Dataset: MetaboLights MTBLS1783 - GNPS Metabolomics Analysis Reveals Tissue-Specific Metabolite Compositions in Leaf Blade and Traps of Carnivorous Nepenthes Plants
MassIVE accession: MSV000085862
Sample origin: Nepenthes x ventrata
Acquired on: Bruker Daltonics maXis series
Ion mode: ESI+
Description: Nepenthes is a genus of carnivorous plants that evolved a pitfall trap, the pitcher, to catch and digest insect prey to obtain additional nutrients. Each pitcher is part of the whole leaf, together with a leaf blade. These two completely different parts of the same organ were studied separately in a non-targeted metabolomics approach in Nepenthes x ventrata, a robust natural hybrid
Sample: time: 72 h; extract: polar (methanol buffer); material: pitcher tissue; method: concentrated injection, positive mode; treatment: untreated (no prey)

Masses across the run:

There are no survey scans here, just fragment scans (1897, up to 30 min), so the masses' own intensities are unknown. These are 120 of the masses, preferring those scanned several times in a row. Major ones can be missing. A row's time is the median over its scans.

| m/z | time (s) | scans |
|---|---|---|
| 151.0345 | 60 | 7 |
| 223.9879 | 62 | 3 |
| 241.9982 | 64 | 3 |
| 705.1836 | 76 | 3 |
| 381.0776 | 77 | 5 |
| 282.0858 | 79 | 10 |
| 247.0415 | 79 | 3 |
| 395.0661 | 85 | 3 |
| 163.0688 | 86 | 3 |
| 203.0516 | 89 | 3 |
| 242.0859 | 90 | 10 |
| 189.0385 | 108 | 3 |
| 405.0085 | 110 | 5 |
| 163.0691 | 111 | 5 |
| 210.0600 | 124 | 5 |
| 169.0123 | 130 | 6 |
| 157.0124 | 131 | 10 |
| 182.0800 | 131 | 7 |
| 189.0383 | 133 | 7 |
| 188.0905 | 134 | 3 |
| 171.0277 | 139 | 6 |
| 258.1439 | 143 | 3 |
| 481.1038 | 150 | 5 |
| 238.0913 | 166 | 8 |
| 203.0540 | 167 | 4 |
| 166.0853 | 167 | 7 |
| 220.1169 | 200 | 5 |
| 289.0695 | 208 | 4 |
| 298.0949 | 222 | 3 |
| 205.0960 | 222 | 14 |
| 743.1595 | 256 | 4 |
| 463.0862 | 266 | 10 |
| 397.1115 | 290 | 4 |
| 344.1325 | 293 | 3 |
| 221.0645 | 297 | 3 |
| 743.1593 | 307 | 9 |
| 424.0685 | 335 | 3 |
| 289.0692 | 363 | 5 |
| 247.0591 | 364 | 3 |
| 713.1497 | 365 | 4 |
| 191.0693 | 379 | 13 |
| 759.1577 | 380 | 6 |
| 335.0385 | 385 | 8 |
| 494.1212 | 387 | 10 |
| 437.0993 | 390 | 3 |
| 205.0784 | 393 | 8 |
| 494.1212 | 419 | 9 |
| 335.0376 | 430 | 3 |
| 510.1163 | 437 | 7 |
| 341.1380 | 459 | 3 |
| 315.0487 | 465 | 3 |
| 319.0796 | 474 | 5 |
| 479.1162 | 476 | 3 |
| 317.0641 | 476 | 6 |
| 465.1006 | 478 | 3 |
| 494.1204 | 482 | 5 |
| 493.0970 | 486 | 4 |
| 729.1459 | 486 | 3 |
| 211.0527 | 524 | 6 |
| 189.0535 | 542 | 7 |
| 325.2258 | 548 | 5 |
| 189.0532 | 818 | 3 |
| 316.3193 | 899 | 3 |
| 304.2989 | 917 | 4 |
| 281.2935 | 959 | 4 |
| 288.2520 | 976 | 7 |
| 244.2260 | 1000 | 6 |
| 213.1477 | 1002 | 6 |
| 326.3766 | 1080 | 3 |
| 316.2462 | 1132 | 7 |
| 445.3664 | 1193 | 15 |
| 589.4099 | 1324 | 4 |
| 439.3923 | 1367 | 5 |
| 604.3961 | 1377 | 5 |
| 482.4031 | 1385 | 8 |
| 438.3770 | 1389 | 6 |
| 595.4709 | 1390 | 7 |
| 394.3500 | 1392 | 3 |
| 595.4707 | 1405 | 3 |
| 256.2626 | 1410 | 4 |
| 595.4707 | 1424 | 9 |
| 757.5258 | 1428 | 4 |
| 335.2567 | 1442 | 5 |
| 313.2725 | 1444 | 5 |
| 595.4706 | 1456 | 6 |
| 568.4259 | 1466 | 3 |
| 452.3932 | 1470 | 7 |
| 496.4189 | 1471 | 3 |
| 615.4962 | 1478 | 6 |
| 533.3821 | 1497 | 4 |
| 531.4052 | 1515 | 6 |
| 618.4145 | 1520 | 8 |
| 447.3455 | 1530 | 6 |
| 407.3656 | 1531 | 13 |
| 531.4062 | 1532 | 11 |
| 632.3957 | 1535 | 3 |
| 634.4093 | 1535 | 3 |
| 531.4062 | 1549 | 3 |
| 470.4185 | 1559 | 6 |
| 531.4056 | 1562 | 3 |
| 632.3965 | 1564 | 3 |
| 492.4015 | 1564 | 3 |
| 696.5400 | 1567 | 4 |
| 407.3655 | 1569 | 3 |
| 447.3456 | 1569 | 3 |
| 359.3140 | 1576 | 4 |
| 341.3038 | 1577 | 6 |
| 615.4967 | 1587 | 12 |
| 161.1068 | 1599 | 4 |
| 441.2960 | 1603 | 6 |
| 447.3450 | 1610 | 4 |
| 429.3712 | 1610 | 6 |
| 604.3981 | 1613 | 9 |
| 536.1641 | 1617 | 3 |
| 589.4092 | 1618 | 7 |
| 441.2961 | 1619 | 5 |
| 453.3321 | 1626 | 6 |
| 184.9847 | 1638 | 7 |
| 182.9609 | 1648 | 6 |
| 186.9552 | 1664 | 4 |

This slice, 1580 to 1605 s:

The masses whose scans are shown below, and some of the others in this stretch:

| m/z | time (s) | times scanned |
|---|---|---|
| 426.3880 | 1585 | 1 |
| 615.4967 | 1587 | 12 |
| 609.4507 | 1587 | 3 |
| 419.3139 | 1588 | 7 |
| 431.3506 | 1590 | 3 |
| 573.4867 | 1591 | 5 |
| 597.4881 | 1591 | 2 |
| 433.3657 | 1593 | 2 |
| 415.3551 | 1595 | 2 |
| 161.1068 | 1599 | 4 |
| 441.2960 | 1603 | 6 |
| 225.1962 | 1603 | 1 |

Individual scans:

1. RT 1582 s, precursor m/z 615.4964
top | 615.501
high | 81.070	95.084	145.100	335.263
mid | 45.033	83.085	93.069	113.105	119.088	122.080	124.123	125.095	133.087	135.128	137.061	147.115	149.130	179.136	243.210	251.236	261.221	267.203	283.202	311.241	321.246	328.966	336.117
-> Best ion formula, uncertain: C39H67O5+.

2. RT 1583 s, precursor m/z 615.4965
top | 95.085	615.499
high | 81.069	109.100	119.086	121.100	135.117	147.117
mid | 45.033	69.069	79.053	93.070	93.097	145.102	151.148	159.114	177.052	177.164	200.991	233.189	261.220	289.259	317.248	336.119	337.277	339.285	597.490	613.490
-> Best ion formula, uncertain: C39H67O5+.
Peak assignments:
  m/z 45.033 C2H5O+
  m/z 69.069 C5H9+
  m/z 79.053 C6H7+
  m/z 81.069 C6H9+
  m/z 93.070 C7H9+
  m/z 95.085 C7H11+
  m/z 109.100 C8H13+
  m/z 119.086 C9H11+
  m/z 135.117 C10H15+
  m/z 145.102 C11H13+
  m/z 147.117 C11H15+
  m/z 151.148 C11H19+
  m/z 177.164 C13H21+
  m/z 233.189 C16H25O+
  m/z 261.220 C18H29O+
  m/z 317.248 C21H33O2+
  m/z 597.490 C39H65O4+ loss of H2O
  m/z 615.499 precursor

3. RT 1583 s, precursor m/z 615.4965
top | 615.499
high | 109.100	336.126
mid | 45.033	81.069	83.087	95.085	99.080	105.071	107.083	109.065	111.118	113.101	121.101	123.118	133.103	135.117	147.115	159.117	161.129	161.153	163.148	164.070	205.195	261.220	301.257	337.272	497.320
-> Best ion formula, uncertain: C39H67O5+. A better scan would help confirm this.

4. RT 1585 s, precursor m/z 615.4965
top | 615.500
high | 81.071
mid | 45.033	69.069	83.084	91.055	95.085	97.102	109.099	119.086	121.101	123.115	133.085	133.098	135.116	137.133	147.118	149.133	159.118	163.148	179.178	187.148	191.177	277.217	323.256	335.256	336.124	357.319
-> Best ion formula, uncertain: C39H67O5+.
Peak assignments:
  m/z 45.033 C2H5O+
  m/z 69.069 C5H9+
  m/z 81.071 C6H9+
  m/z 91.055 C7H7+
  m/z 95.085 C7H11+
  m/z 97.102 C7H13+
  m/z 119.086 C9H11+
  m/z 121.101 C9H13+
  m/z 135.116 C10H15+
  m/z 149.133 C11H17+
  m/z 163.148 C12H19+
  m/z 179.178 C13H23+
  m/z 187.148 C14H19+
  m/z 277.217 C18H29O2+
  m/z 323.256 C20H35O3+
  m/z 335.256 C21H35O3+
  m/z 615.500 precursor

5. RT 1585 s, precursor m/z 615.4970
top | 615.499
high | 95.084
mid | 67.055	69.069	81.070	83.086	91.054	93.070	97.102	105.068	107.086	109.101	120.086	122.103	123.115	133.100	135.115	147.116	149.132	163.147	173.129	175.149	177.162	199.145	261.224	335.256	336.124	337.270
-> Likely formula C39H66O5 ([M+H]+, ion C39H67O5+). Class: Glycerolipids.
Peak assignments:
  m/z 67.055 C5H7+
  m/z 69.069 C5H9+
  m/z 81.070 C6H9+
  m/z 83.086 C6H11+
  m/z 91.054 C7H7+
  m/z 93.070 C7H9+
  m/z 95.084 C7H11+
  m/z 97.102 C7H13+
  m/z 107.086 C8H11+
  m/z 109.101 C8H13+
  m/z 133.100 C10H13+
  m/z 147.116 C11H15+
  m/z 149.132 C11H17+
  m/z 335.256 C21H35O3+
  m/z 615.499 precursor

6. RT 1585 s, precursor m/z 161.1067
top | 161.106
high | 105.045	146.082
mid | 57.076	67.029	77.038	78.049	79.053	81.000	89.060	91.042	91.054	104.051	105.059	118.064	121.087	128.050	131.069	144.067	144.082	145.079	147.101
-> Likely formula C10H12N2 ([M+H]+, ion C10H13N2+).

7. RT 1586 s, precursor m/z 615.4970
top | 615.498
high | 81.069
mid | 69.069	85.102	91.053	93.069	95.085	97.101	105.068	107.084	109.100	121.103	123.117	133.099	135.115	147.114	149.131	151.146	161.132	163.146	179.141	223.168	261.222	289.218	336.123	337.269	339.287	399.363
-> Best ion formula, uncertain: C39H67O5+.
Peak assignments:
  m/z 69.069 C5H9+
  m/z 81.069 C6H9+
  m/z 85.102 C6H13+
  m/z 91.053 C7H7+
  m/z 93.069 C7H9+
  m/z 95.085 C7H11+
  m/z 97.101 C7H13+
  m/z 107.084 C8H11+
  m/z 109.100 C8H13+
  m/z 123.117 C9H15+
  m/z 161.132 C12H17+
  m/z 223.168 C14H23O2+
  m/z 261.222 C18H29O+
  m/z 339.287 C21H39O3+
  m/z 399.363 C28H47O+
  m/z 615.498 precursor

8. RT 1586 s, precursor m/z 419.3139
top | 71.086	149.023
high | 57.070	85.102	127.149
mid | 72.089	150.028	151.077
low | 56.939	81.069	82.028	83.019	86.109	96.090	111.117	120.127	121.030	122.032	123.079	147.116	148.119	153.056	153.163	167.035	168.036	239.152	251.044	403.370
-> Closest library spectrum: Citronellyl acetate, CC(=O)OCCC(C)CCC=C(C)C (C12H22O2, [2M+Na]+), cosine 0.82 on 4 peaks; too weak to name it. Formula candidates: C26H43O4+, score 0.77. Top candidate: [M+H]+ of C26H42O4. Under C26H43O4+: assigned ions: 149.023 C8H5O3+, 85.102 C6H13+, 71.086 C5H11+, 57.070 C4H9+.

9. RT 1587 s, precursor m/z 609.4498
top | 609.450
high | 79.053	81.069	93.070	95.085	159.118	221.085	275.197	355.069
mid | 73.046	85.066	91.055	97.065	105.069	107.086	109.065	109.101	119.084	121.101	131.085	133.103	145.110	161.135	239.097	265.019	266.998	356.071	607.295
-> Best ion formula, uncertain: C39H61O5+. A better scan would help confirm this.

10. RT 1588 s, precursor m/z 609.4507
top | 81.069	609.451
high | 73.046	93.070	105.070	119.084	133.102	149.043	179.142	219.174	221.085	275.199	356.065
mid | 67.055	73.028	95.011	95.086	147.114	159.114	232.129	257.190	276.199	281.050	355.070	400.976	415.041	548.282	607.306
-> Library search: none. No formula scored well. Low-mass fragments fit 105.070 C8H9+, 95.086 C7H11+, 93.070 C7H9+, 73.028 C3H5O2+, 67.055 C5H7+.

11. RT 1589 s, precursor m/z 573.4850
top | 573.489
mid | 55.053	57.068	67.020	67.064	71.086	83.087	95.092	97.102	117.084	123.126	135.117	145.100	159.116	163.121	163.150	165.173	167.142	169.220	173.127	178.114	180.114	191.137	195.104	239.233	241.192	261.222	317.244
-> Best ion formula, uncertain: C37H65O4+.

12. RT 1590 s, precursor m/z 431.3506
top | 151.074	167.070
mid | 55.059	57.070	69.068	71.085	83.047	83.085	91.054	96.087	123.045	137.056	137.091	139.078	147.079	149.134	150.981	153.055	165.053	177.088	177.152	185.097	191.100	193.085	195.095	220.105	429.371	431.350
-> Best ion formula, uncertain: C28H47O3+.
Peak assignments:
  m/z 57.070 C4H9+
  m/z 71.085 C5H11+
  m/z 83.085 C6H11+
  m/z 91.054 C7H7+
  m/z 123.045 C7H7O2+
  m/z 151.074 C9H11O2+
  m/z 153.055 C8H9O3+
  m/z 167.070 C9H11O3+
  m/z 193.085 C11H13O3+
  m/z 431.350 precursor

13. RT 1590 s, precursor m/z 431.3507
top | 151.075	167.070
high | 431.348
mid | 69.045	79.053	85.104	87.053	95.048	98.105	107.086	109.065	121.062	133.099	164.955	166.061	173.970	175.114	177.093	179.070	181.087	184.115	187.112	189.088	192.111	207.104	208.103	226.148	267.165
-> Best ion formula, uncertain: C28H47O3+.
Peak assignments:
  m/z 79.053 C6H7+
  m/z 95.048 C6H7O+
  m/z 107.086 C8H11+
  m/z 109.065 C7H9O+
  m/z 151.075 C9H11O2+
  m/z 167.070 C9H11O3+
  m/z 179.070 C10H11O3+
  m/z 187.112 C13H15O+
  m/z 431.348 precursor

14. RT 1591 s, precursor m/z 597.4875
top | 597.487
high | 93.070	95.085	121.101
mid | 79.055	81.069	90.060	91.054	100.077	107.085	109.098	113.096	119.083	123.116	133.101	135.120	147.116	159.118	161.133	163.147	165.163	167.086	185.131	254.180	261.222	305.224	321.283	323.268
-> Best ion formula, uncertain: C39H65O4+. A better scan would help confirm this.
Peak assignments:
  m/z 79.055 C6H7+
  m/z 81.069 C6H9+
  m/z 91.054 C7H7+
  m/z 93.070 C7H9+
  m/z 95.085 C7H11+
  m/z 107.085 C8H11+
  m/z 113.096 C7H13O+
  m/z 121.101 C9H13+
  m/z 123.116 C9H15+
  m/z 133.101 C10H13+
  m/z 147.116 C11H15+
  m/z 161.133 C12H17+
  m/z 163.147 C12H19+
  m/z 165.163 C12H21+
  m/z 167.086 C13H11+
  m/z 261.222 C18H29O+
  m/z 597.487 precursor

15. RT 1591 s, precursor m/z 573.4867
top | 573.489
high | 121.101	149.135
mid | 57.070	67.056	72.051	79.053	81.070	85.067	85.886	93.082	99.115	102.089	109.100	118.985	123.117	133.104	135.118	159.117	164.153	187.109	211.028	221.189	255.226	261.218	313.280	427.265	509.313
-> Best ion formula, uncertain: C37H65O4+. A better scan would help confirm this. Much of the strong signal is not assigned to this ion.

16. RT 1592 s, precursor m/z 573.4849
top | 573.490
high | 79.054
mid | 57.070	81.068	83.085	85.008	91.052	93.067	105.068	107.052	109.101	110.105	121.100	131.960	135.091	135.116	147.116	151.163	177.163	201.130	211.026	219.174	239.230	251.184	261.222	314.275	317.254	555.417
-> Best ion formula, uncertain: C37H65O4+.

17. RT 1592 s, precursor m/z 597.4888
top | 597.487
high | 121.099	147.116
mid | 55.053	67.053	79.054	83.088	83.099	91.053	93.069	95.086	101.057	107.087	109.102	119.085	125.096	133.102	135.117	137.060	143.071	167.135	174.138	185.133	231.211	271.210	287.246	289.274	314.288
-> Best ion formula, uncertain: C39H65O4+. A better scan would help confirm this.

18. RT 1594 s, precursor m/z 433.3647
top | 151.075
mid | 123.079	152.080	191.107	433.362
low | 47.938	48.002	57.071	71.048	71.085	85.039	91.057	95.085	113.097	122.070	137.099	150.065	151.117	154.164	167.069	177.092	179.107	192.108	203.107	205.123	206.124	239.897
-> Likely formula C28H48O3 ([M+H]+, ion C28H49O3+). A better scan would help confirm this.
Peak assignments:
  m/z 151.075 C9H11O2+
  m/z 191.107 C12H15O2+
  m/z 433.362 precursor
Structure candidates for C28H48O3 [M+H]+, most likely first:
  13'-Hydroxy-gamma-tocopherol, Cc1c(O)cc2c(c1C)OC(C)(CCCC(C)CCCC(C)CCCC(C)CO)CC2: 0.17
  Cc1cc(O)c(CO)c2c1OC(C)(CCCC(C)CCCC(C)CCCC(C)C)CC2: 0.03
  other: 0.80

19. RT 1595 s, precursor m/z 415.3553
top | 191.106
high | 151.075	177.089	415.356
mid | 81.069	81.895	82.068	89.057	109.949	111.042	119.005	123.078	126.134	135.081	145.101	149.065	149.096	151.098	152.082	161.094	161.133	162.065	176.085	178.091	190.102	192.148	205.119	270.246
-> Elutes with scan 18, and the two masses fit one molecule, C28H48O3, as [M+H]+ there and [M+H-H2O]+ here. The ion is then C28H47O2+.
Peak assignments:
  m/z 81.069 C6H9+
  m/z 135.081 C9H11O+
  m/z 145.101 C11H13+
  m/z 149.096 C10H13O+
  m/z 151.075 C9H11O2+
  m/z 191.106 C12H15O2+
  m/z 415.356 precursor
Structure candidates for C28H46O2 [M+H]+, most likely first:
  CC(C)=CCCC(C)CCCC(C)CCCC1(C)CCc2cc(O)c(C)c(C)c2O1: 0.14
  CC(=CCCC(C)CCCC1(C)CCc2cc(O)c(C)c(C)c2O1)CCCC(C)C: 0.12
  CC(=CCCC1(C)CCc2cc(O)c(C)c(C)c2O1)CCCC(C)CCCC(C)C: 0.11
  CC(=CCCC1(C)CCc2c(C)c(O)cc(C)c2O1)CCCC(C)CCCC(C)C: 0.09
  CC(=CCCC(C)CCCC1(C)CCc2c(C)c(O)cc(C)c2O1)CCCC(C)C: 0.08
  other: 0.46

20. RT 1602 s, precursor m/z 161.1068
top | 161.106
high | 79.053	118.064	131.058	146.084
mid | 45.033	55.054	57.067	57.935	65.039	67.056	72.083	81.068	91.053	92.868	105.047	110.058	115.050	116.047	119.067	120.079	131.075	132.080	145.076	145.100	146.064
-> Likely formula C10H12N2 ([M+H]+, ion C10H13N2+).

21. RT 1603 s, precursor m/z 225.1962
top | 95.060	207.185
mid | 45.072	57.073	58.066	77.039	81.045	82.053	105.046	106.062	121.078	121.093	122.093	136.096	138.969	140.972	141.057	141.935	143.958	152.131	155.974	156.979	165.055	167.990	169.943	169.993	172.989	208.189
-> Likely formula C13H24N2O ([M+H]+, ion C13H25N2O+). A better scan would help confirm this.
Peak assignments:
  m/z 58.066 C3H8N+
  m/z 77.039 C6H5+
  m/z 81.045 C4H5N2+
  m/z 95.060 C5H7N2+
  m/z 207.185 C13H23N2+ loss of H2O

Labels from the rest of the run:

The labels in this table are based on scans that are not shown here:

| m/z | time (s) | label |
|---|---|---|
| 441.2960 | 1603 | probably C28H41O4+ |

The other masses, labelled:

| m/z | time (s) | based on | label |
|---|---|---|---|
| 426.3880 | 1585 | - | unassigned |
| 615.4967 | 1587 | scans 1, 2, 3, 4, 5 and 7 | probably C39H66O5 [M+H]+ |
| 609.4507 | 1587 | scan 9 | tentatively C39H61O5+ |
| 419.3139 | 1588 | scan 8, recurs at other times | unassigned (perhaps background, or a peak's tail) |
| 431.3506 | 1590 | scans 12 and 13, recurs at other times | tentatively C28H47O3+ (perhaps background, or a peak's tail) |
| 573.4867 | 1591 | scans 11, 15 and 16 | tentatively C37H65O4+ |
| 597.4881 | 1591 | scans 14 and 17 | tentatively C39H65O4+ |
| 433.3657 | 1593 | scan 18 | probably C28H48O3 [M+H]+ |
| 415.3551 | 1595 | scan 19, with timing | probably [M+H-H2O]+ of the molecule that gives 433.3657 (C28H48O3) |
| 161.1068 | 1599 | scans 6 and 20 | probably C10H12N2 [M+H]+ |
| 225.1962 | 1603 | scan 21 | probably C13H24N2O [M+H]+ |

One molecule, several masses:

- At 1593 s, 2 masses probably come from one molecule, C28H48O3: 433.3657 [M+H]+ and 415.3551 [M+H-H2O]+.